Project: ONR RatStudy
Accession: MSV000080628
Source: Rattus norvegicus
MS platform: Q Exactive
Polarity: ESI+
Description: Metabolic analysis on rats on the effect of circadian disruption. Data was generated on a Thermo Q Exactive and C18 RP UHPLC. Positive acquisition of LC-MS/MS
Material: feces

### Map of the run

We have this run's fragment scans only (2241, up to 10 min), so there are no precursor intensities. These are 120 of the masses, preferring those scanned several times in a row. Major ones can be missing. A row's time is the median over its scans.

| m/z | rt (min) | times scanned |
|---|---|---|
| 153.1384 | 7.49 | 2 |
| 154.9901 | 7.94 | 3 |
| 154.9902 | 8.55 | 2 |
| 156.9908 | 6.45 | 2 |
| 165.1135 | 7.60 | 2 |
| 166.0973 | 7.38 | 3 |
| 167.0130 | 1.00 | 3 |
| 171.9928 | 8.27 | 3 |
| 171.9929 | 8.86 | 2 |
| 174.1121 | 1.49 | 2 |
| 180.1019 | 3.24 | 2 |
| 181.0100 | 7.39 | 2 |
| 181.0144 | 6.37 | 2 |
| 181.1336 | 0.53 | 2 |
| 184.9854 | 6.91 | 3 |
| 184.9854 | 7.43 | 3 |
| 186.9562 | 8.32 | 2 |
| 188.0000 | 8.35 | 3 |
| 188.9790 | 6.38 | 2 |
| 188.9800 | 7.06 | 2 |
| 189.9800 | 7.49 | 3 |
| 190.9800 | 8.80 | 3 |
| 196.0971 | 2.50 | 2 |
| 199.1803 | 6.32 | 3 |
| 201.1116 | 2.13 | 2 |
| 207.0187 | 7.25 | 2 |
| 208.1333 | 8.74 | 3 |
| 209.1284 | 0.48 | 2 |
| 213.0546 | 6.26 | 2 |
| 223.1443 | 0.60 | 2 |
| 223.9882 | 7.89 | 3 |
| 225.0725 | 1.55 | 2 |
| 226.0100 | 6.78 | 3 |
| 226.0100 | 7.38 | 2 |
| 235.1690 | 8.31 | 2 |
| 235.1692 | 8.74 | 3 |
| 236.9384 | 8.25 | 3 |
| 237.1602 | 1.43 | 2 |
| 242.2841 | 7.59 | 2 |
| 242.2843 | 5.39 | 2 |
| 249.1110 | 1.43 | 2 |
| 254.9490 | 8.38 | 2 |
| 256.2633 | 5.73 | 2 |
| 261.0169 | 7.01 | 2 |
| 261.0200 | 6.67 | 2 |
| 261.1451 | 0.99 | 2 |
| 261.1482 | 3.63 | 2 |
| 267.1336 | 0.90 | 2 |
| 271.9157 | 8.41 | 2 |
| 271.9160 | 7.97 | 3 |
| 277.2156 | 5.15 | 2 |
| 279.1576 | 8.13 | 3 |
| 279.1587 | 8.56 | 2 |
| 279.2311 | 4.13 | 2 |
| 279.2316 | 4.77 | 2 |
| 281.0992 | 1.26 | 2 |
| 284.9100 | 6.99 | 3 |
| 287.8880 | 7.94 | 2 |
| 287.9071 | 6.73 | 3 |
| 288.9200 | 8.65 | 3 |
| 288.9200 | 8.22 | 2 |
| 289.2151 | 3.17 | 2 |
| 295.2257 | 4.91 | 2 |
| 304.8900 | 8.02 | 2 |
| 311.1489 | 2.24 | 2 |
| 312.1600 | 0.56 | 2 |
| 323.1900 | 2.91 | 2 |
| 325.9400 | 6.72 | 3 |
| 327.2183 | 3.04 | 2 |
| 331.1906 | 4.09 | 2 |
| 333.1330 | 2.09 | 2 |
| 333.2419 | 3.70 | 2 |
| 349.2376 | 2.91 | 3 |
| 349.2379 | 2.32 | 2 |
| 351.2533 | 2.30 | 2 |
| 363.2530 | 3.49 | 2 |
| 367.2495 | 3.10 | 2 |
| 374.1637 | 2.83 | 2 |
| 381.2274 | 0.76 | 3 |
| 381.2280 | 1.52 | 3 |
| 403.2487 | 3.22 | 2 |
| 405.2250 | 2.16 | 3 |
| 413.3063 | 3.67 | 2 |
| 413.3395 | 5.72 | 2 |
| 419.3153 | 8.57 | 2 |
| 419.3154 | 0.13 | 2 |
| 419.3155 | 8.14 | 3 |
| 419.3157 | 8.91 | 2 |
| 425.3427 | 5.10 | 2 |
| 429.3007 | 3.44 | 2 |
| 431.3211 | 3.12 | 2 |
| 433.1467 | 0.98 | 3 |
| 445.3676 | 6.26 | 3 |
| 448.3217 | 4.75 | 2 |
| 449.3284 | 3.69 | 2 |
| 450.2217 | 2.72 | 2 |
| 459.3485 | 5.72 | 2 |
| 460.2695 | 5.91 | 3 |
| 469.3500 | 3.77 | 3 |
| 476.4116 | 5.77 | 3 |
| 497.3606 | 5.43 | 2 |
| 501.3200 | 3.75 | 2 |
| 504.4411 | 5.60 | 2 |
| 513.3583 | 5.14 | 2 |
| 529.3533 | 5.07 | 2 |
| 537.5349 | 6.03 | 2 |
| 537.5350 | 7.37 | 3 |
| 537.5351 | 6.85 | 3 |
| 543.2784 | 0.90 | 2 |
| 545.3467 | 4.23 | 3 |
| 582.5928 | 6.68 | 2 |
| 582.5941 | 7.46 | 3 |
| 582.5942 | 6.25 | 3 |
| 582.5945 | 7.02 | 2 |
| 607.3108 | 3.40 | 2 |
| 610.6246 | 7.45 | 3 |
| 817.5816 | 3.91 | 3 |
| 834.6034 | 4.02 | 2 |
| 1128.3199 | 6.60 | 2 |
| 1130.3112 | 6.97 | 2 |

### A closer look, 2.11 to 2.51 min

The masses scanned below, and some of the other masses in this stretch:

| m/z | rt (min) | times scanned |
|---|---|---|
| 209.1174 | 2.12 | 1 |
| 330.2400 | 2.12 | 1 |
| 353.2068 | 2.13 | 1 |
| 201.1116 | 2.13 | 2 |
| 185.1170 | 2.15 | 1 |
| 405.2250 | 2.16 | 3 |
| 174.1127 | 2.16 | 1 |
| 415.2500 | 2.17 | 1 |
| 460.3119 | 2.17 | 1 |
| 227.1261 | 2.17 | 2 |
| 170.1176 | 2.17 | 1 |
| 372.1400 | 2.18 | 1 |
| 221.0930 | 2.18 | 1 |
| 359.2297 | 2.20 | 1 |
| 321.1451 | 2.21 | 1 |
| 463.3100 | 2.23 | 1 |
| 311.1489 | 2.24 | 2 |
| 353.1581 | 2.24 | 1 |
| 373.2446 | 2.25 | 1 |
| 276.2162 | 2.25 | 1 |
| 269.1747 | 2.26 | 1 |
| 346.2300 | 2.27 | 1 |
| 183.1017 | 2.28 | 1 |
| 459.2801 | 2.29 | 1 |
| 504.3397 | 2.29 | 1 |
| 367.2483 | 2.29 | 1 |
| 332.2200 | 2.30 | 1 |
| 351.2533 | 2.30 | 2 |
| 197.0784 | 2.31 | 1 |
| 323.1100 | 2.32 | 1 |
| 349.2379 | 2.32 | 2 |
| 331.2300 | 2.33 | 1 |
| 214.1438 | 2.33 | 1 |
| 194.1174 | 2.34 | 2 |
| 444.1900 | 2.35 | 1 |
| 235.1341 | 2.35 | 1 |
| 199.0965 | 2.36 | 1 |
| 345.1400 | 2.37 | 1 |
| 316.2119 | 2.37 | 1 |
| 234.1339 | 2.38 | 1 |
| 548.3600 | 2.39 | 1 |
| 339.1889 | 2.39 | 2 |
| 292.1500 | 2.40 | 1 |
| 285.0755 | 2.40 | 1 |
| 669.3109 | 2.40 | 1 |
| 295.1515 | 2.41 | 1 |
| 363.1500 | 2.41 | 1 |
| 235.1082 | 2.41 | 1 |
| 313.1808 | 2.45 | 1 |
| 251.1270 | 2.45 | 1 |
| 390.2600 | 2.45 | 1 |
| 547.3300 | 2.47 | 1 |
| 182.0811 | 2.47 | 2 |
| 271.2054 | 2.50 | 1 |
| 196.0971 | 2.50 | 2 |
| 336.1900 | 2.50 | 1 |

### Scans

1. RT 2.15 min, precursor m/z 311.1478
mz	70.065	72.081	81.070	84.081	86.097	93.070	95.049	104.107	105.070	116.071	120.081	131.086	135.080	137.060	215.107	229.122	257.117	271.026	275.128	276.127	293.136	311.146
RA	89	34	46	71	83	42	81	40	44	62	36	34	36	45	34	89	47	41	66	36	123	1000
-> Losses from the precursor: H2O to 293.136, 2 H2O to 275.128, 3 H2O to 257.117, C6H12O6 to 131.086. Fragments with one fitting formula: 131.086 C10H11+, 120.081 C8H10N+, 116.071 C5H10NO2+, 105.070 C8H9+, 104.107 C5H14NO+, 93.070 C7H9+, 86.097 C5H12N+, 84.081 C5H10N+, 81.070 C6H9+, 72.081 C4H10N+, 70.065 C4H8N+. Candidate ion formulas, none certain: C11H24ClN4O4+, score 0.08.

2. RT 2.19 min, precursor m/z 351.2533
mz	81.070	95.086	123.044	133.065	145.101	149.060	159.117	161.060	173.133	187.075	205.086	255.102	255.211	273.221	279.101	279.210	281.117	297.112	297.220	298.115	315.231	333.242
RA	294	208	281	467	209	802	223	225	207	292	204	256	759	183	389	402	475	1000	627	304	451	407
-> Losses from the precursor: H2O to 333.242, 2 H2O to 315.231. Fragments with one fitting formula: 173.133 C13H17+, 159.117 C12H15+, 145.101 C11H13+, 95.086 C7H11+, 81.070 C6H9+.

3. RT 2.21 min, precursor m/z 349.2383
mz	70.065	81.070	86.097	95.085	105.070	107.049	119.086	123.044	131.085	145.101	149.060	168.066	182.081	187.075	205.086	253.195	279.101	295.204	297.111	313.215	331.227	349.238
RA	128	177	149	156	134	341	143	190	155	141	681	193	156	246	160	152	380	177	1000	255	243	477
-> Losses from the precursor: H2O to 331.227. Fragments with one fitting formula: 145.101 C11H13+, 131.085 C10H11+, 119.086 C9H11+, 105.070 C8H9+, 95.085 C7H11+, 86.097 C5H12N+, 81.070 C6H9+, 70.065 C4H8N+.

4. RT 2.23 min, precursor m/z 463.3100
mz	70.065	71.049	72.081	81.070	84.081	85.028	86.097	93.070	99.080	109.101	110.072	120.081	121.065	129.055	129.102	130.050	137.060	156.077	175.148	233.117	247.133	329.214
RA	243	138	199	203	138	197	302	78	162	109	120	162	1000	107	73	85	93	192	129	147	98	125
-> Fragments with one fitting formula: 130.050 C5H8NO3+, 129.055 C6H9O3+, 120.081 C8H10N+, 109.101 C8H13+, 93.070 C7H9+, 86.097 C5H12N+, 85.028 C4H5O2+, 84.081 C5H10N+, 81.070 C6H9+, 72.081 C4H10N+, 71.049 C4H7O+, 70.065 C4H8N+.

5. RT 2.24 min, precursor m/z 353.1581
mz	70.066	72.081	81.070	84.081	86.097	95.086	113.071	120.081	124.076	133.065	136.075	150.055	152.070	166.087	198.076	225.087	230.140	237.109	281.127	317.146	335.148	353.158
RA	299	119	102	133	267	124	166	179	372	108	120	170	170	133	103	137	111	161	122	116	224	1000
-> Losses from the precursor: H2O to 335.148. Fragments with one fitting formula: 120.081 C8H10N+, 113.071 C5H9N2O+, 95.086 C7H11+, 86.097 C5H12N+, 84.081 C5H10N+, 81.070 C6H9+, 72.081 C4H10N+, 70.066 C4H8N+. Candidate ion formulas, none certain: C14H21N6O5+, score 0.09.

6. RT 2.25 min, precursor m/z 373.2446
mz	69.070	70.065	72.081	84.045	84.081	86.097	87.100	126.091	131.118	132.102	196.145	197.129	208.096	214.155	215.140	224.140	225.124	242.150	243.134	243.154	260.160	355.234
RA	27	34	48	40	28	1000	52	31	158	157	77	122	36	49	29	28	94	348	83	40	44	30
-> Tentatively Gln-Leu-Ile, CCC(C)C(NC(=O)C(CC(C)C)NC(=O)C(N)CCC(N)=O)C(=O)O or a related isomer (C17H32N4O5, [M+H]+). Confidence 0.51.
Peak formulas, by exact mass:
72.081 C4H10N+
84.045 C4H6NO+
86.097 C5H12N+
131.118 C6H15N2O+
132.102 C6H14NO2+
196.145 C10H18N3O+
197.129 C10H17N2O2+
214.155 C10H20N3O2+
225.124 C11H17N2O3+
242.150 C11H20N3O3+
243.134 C11H19N2O4+
260.160 C11H22N3O4+

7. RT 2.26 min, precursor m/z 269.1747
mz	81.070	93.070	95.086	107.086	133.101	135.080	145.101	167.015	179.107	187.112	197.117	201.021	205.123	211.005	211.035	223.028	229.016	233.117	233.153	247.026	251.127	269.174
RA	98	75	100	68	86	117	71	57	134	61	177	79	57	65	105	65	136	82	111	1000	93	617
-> Ion C15H25O4+, likely [M+H]+ of C15H24O4; structure open.

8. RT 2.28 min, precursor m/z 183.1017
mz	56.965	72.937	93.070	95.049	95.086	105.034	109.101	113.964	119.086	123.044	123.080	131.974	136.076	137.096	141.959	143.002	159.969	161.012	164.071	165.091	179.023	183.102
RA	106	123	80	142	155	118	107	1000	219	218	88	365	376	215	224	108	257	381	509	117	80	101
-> Ion C10H15O3+, likely [M+H]+ of C10H14O3; structure open. Much of the strong signal is not assigned to this ion.

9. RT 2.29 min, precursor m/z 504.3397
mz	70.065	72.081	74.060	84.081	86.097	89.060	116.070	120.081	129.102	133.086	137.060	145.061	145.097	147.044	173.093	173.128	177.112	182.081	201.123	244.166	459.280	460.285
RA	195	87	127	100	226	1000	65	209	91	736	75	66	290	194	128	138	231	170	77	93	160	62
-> Tentative composition C22H50NO11+. Confidence 0.70.
Peak formulas, by exact mass:
89.060 C4H9O2+
133.086 C6H13O3+
137.060 C8H9O2+
147.044 C9H7O2+
177.112 C8H17O4+
182.081 C9H12NO3+
459.280 C20H43O11+

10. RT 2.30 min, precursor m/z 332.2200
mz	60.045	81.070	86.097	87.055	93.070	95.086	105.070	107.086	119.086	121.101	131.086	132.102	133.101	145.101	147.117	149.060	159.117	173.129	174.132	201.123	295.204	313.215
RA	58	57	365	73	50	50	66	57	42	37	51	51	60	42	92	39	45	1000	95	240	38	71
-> Tentatively Ser-Ile-Leu, CCC(C)C(NC(=O)C(N)CO)C(=O)NC(CC(C)C)C(=O)O or a related isomer (C15H29N3O5, [M+H]+). Confidence 0.51.
Peak formulas, by exact mass:
60.045 C2H6NO+
81.070 C6H9+
86.097 C5H12N+
87.055 C3H7N2O+
93.070 C7H9+
95.086 C7H11+
105.070 C8H9+
107.086 C8H11+
119.086 C9H11+
131.086 C10H11+
132.102 C6H14NO2+
133.101 C10H13+
145.101 C11H13+
147.117 C11H15+
159.117 C12H15+
173.129 C8H17N2O2+
201.123 C9H17N2O3+

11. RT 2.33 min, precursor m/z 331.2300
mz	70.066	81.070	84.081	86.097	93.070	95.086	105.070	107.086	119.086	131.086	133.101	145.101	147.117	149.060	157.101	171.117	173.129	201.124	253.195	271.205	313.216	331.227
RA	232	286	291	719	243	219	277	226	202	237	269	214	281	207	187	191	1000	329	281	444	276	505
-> Fragments with one fitting formula: 131.086 C10H11+, 119.086 C9H11+, 107.086 C8H11+, 105.070 C8H9+, 95.086 C7H11+, 93.070 C7H9+, 86.097 C5H12N+, 84.081 C5H10N+, 81.070 C6H9+, 70.066 C4H8N+.

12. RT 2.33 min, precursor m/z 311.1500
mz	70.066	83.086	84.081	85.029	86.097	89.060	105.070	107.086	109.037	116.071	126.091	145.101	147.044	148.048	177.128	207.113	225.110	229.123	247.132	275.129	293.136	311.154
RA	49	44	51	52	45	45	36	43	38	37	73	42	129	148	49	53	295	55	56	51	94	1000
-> Losses from the precursor: 2 H2O to 275.129. Fragments with one fitting formula: 145.101 C11H13+, 116.071 C5H10NO2+, 107.086 C8H11+, 105.070 C8H9+, 89.060 C4H9O2+, 86.097 C5H12N+, 85.029 C4H5O2+, 84.081 C5H10N+, 83.086 C6H11+, 70.066 C4H8N+.

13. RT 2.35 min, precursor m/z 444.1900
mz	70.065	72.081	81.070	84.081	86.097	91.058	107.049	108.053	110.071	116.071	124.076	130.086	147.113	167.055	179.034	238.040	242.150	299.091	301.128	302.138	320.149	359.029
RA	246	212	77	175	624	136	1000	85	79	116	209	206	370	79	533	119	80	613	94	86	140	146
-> Fragments with one fitting formula: 147.113 C6H15N2O2+, 116.071 C5H10NO2+, 86.097 C5H12N+, 84.081 C5H10N+, 81.070 C6H9+, 72.081 C4H10N+, 70.065 C4H8N+.

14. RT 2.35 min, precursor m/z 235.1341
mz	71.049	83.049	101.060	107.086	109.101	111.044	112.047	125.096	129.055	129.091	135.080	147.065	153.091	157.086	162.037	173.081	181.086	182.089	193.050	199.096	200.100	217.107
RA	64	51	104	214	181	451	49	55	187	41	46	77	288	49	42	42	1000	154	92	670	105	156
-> Tentative composition C14H19O3+. This scan alone may not settle the call. Confidence 0.69.
Peak formulas, by exact mass:
71.049 C4H7O+
83.049 C5H7O+
101.060 C5H9O2+
107.086 C8H11+
109.101 C8H13+
111.044 C6H7O2+
125.096 C8H13O+
129.055 C6H9O3+
129.091 C7H13O2+
135.080 C9H11O+
153.091 C9H13O2+
157.086 C8H13O3+
181.086 C10H13O3+

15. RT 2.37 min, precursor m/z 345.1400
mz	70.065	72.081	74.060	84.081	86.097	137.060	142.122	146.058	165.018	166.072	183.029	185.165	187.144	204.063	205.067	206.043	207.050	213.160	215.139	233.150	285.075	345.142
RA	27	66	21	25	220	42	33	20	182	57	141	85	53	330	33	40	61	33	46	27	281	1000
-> Fragments with one fitting formula: 86.097 C5H12N+, 84.081 C5H10N+, 74.060 C3H8NO+, 72.081 C4H10N+, 70.065 C4H8N+.

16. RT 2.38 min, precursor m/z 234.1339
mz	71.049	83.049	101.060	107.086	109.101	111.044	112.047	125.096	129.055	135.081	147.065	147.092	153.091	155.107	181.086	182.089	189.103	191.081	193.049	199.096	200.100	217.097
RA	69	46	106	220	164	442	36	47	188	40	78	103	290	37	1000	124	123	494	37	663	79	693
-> Ion C10H20NO5+, likely [M+NH4]+ of C10H16O5; structure open. This scan alone may not settle the call. Confidence 0.92.
Peak formulas, by exact mass:
71.049 C4H7O+
83.049 C5H7O+
101.060 C5H9O2+
107.086 C8H11+
109.101 C8H13+
111.044 C6H7O2+
125.096 C8H13O+
129.055 C6H9O3+
135.081 C9H11O+
147.065 C6H11O4+
153.091 C9H13O2+
181.086 C10H13O3+
199.096 C10H15O4+

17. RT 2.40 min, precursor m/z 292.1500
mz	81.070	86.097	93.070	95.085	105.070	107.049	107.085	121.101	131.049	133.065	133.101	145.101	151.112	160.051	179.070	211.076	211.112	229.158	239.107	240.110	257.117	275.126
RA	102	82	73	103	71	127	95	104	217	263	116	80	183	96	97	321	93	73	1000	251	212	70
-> Fragments with one fitting formula: 151.112 C10H15O+, 133.101 C10H13+, 107.085 C8H11+, 95.085 C7H11+, 93.070 C7H9+, 86.097 C5H12N+, 81.070 C6H9+.

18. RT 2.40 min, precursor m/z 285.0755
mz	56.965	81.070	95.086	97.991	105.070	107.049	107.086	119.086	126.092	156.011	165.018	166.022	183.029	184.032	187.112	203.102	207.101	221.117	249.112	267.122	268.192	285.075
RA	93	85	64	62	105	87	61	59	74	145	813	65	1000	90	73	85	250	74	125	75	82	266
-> Composition C16H13O5+; not identified further. This scan alone may not settle the call. Confidence 0.98.
Peak formulas, by exact mass:
105.070 C8H9+
107.049 C7H7O+
165.018 C8H5O4+
183.029 C8H7O5+
285.075 precursor

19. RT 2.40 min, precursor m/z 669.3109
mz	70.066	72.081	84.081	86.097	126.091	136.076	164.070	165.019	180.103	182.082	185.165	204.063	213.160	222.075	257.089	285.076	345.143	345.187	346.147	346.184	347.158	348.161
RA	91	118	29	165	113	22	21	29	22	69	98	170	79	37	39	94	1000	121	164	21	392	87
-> Fragments with one fitting formula: 86.097 C5H12N+, 72.081 C4H10N+, 70.066 C4H8N+.

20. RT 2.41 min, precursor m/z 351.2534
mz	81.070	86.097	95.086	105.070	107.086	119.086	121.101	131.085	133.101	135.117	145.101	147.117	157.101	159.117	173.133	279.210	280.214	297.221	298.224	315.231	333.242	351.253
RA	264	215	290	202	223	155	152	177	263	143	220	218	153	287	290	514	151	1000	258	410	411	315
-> Losses from the precursor: H2O to 333.242, 3 H2O to 297.221. Fragments with one fitting formula: 173.133 C13H17+, 159.117 C12H15+, 147.117 C11H15+, 145.101 C11H13+, 135.117 C10H15+, 133.101 C10H13+, 131.085 C10H11+, 119.086 C9H11+, 107.086 C8H11+, 105.070 C8H9+, 95.086 C7H11+, 86.097 C5H12N+, 81.070 C6H9+.

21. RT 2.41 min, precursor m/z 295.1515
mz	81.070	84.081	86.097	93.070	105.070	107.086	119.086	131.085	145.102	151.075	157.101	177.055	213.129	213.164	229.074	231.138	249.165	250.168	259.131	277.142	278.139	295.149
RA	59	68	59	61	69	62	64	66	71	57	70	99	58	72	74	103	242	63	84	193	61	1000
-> Losses from the precursor: H2O to 277.142, 2 H2O to 259.131. Fragments with one fitting formula: 157.101 C12H13+, 145.102 C11H13+, 131.085 C10H11+, 119.086 C9H11+, 107.086 C8H11+, 105.070 C8H9+, 93.070 C7H9+, 86.097 C5H12N+, 84.081 C5H10N+, 81.070 C6H9+.

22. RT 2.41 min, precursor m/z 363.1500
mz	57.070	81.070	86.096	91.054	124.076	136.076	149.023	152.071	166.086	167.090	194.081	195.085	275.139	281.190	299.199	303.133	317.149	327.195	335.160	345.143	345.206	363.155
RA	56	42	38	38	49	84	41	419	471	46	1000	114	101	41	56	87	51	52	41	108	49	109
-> Fragments with one fitting formula: 57.070 C4H9+. Candidate ion formulas, none certain: C13H23N4O8+, score 0.11.

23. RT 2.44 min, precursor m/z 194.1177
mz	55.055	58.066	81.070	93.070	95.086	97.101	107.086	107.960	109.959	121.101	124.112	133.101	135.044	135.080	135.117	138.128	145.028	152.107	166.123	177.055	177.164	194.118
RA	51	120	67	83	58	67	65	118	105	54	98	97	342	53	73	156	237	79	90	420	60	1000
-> Composition C11H16NO2+; not identified further. This scan alone may not settle the call. Confidence 0.93.
Peak formulas, by exact mass:
55.055 C4H7+
58.066 C3H8N+
81.070 C6H9+
93.070 C7H9+
95.086 C7H11+
97.101 C7H13+
107.086 C8H11+
124.112 C8H14N+
133.101 C10H13+
135.044 C8H7O2+
135.080 C9H11O+
135.117 C10H15+
138.128 C9H16N+
152.107 C9H14NO+
166.123 C10H16NO+
194.118 precursor

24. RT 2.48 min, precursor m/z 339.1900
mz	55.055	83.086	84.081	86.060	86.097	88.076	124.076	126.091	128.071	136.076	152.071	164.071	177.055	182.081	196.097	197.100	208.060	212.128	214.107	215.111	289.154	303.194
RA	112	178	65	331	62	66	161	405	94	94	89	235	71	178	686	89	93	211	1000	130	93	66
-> Candidate ion formulas, none certain: C17H27N2O5+, score 0.73. Assuming C17H27N2O5+: fragments: 289.154 C16H21N2O3+, 214.107 C10H16NO4+, 212.128 C11H18NO3+, 208.060 C10H10NO4+, 196.097 C10H14NO3+, 182.081 C9H12NO3+, 177.055 C10H9O3+, 164.071 C9H10NO2+, 152.071 C8H10NO2+, 136.076 C8H10NO+, 128.071 C6H10NO2+, 126.091 C7H12NO+, 124.076 C7H10NO+, 88.076 C4H10NO+, 86.097 C5H12N+, 86.060 C4H8NO+, 84.081 C5H10N+, 83.086 C6H11+, 55.055 C4H7+.

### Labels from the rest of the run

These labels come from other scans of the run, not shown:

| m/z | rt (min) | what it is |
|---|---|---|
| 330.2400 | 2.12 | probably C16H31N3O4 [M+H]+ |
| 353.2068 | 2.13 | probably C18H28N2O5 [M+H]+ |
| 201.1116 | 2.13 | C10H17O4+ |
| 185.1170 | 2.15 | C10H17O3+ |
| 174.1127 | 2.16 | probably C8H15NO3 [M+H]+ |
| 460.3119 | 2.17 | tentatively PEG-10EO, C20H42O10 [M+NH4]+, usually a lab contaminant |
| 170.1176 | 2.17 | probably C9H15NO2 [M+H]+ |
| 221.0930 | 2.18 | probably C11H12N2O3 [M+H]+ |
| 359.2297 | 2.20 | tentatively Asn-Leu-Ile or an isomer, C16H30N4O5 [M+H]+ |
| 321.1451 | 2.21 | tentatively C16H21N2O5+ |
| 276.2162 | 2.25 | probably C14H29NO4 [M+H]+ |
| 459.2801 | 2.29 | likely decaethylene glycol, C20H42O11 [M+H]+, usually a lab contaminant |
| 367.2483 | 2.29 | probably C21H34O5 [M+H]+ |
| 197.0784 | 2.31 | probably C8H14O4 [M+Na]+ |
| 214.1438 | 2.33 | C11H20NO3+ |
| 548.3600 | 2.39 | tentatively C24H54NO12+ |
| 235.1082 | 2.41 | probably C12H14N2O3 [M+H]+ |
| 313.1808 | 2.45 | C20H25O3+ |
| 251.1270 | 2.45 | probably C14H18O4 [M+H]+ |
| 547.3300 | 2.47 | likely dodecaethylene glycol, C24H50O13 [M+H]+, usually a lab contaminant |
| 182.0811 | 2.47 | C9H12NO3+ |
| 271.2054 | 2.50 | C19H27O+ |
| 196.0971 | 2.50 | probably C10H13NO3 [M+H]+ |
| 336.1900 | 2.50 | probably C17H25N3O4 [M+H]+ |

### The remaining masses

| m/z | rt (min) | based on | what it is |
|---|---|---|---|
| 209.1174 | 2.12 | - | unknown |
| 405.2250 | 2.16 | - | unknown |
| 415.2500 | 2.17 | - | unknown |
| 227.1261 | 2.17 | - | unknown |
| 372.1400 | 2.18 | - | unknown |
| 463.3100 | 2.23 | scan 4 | unknown |
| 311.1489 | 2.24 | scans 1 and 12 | unknown |
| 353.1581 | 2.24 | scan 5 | unknown |
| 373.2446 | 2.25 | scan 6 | tentatively Gln-Leu-Ile or an isomer, C17H32N4O5 [M+H]+ |
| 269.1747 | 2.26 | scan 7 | probably C15H24O4 [M+H]+ |
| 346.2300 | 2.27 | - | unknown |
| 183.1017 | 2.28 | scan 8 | probably C10H14O3 [M+H]+ (the spectrum may be mixed) |
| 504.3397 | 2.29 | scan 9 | tentatively C22H50NO11+, in a PEG-type series, so probably a contaminant |
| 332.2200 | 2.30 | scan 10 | tentatively Ser-Ile-Leu or an isomer, C15H29N3O5 [M+H]+ |
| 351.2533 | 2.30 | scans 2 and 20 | unknown |
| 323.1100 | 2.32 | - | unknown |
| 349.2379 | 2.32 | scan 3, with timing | probably [M+H-H2O]+ of the molecule that gives 367.2483 (C21H34O5) |
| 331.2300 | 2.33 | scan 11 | unknown |
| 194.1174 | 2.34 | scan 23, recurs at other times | probably C11H16NO2+ (perhaps background, or a peak's tail) |
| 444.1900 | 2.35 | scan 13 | unknown |
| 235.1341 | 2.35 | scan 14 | tentatively C14H19O3+ |
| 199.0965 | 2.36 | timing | probably [M+H-H2O]+ of the molecule that gives 234.1339 (C10H16O5) |
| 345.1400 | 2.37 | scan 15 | unknown |
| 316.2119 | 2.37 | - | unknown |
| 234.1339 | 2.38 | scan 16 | probably C10H16O5 [M+NH4]+ |
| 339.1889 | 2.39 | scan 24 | unknown |
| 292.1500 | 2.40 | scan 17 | unknown |
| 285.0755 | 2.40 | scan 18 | probably C16H13O5+ |
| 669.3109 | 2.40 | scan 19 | unknown |
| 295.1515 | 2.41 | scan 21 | unknown |
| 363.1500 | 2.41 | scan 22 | unknown |
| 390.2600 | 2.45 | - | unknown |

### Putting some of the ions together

- At 2.29 min, 2 masses probably come from one molecule, C21H34O5: 367.2483 [M+H]+ and 349.2379 [M+H-H2O]+.
- At 2.38 min, 2 masses probably come from one molecule, C10H16O5: 234.1339 [M+NH4]+ and 199.0965 [M+H-H2O]+.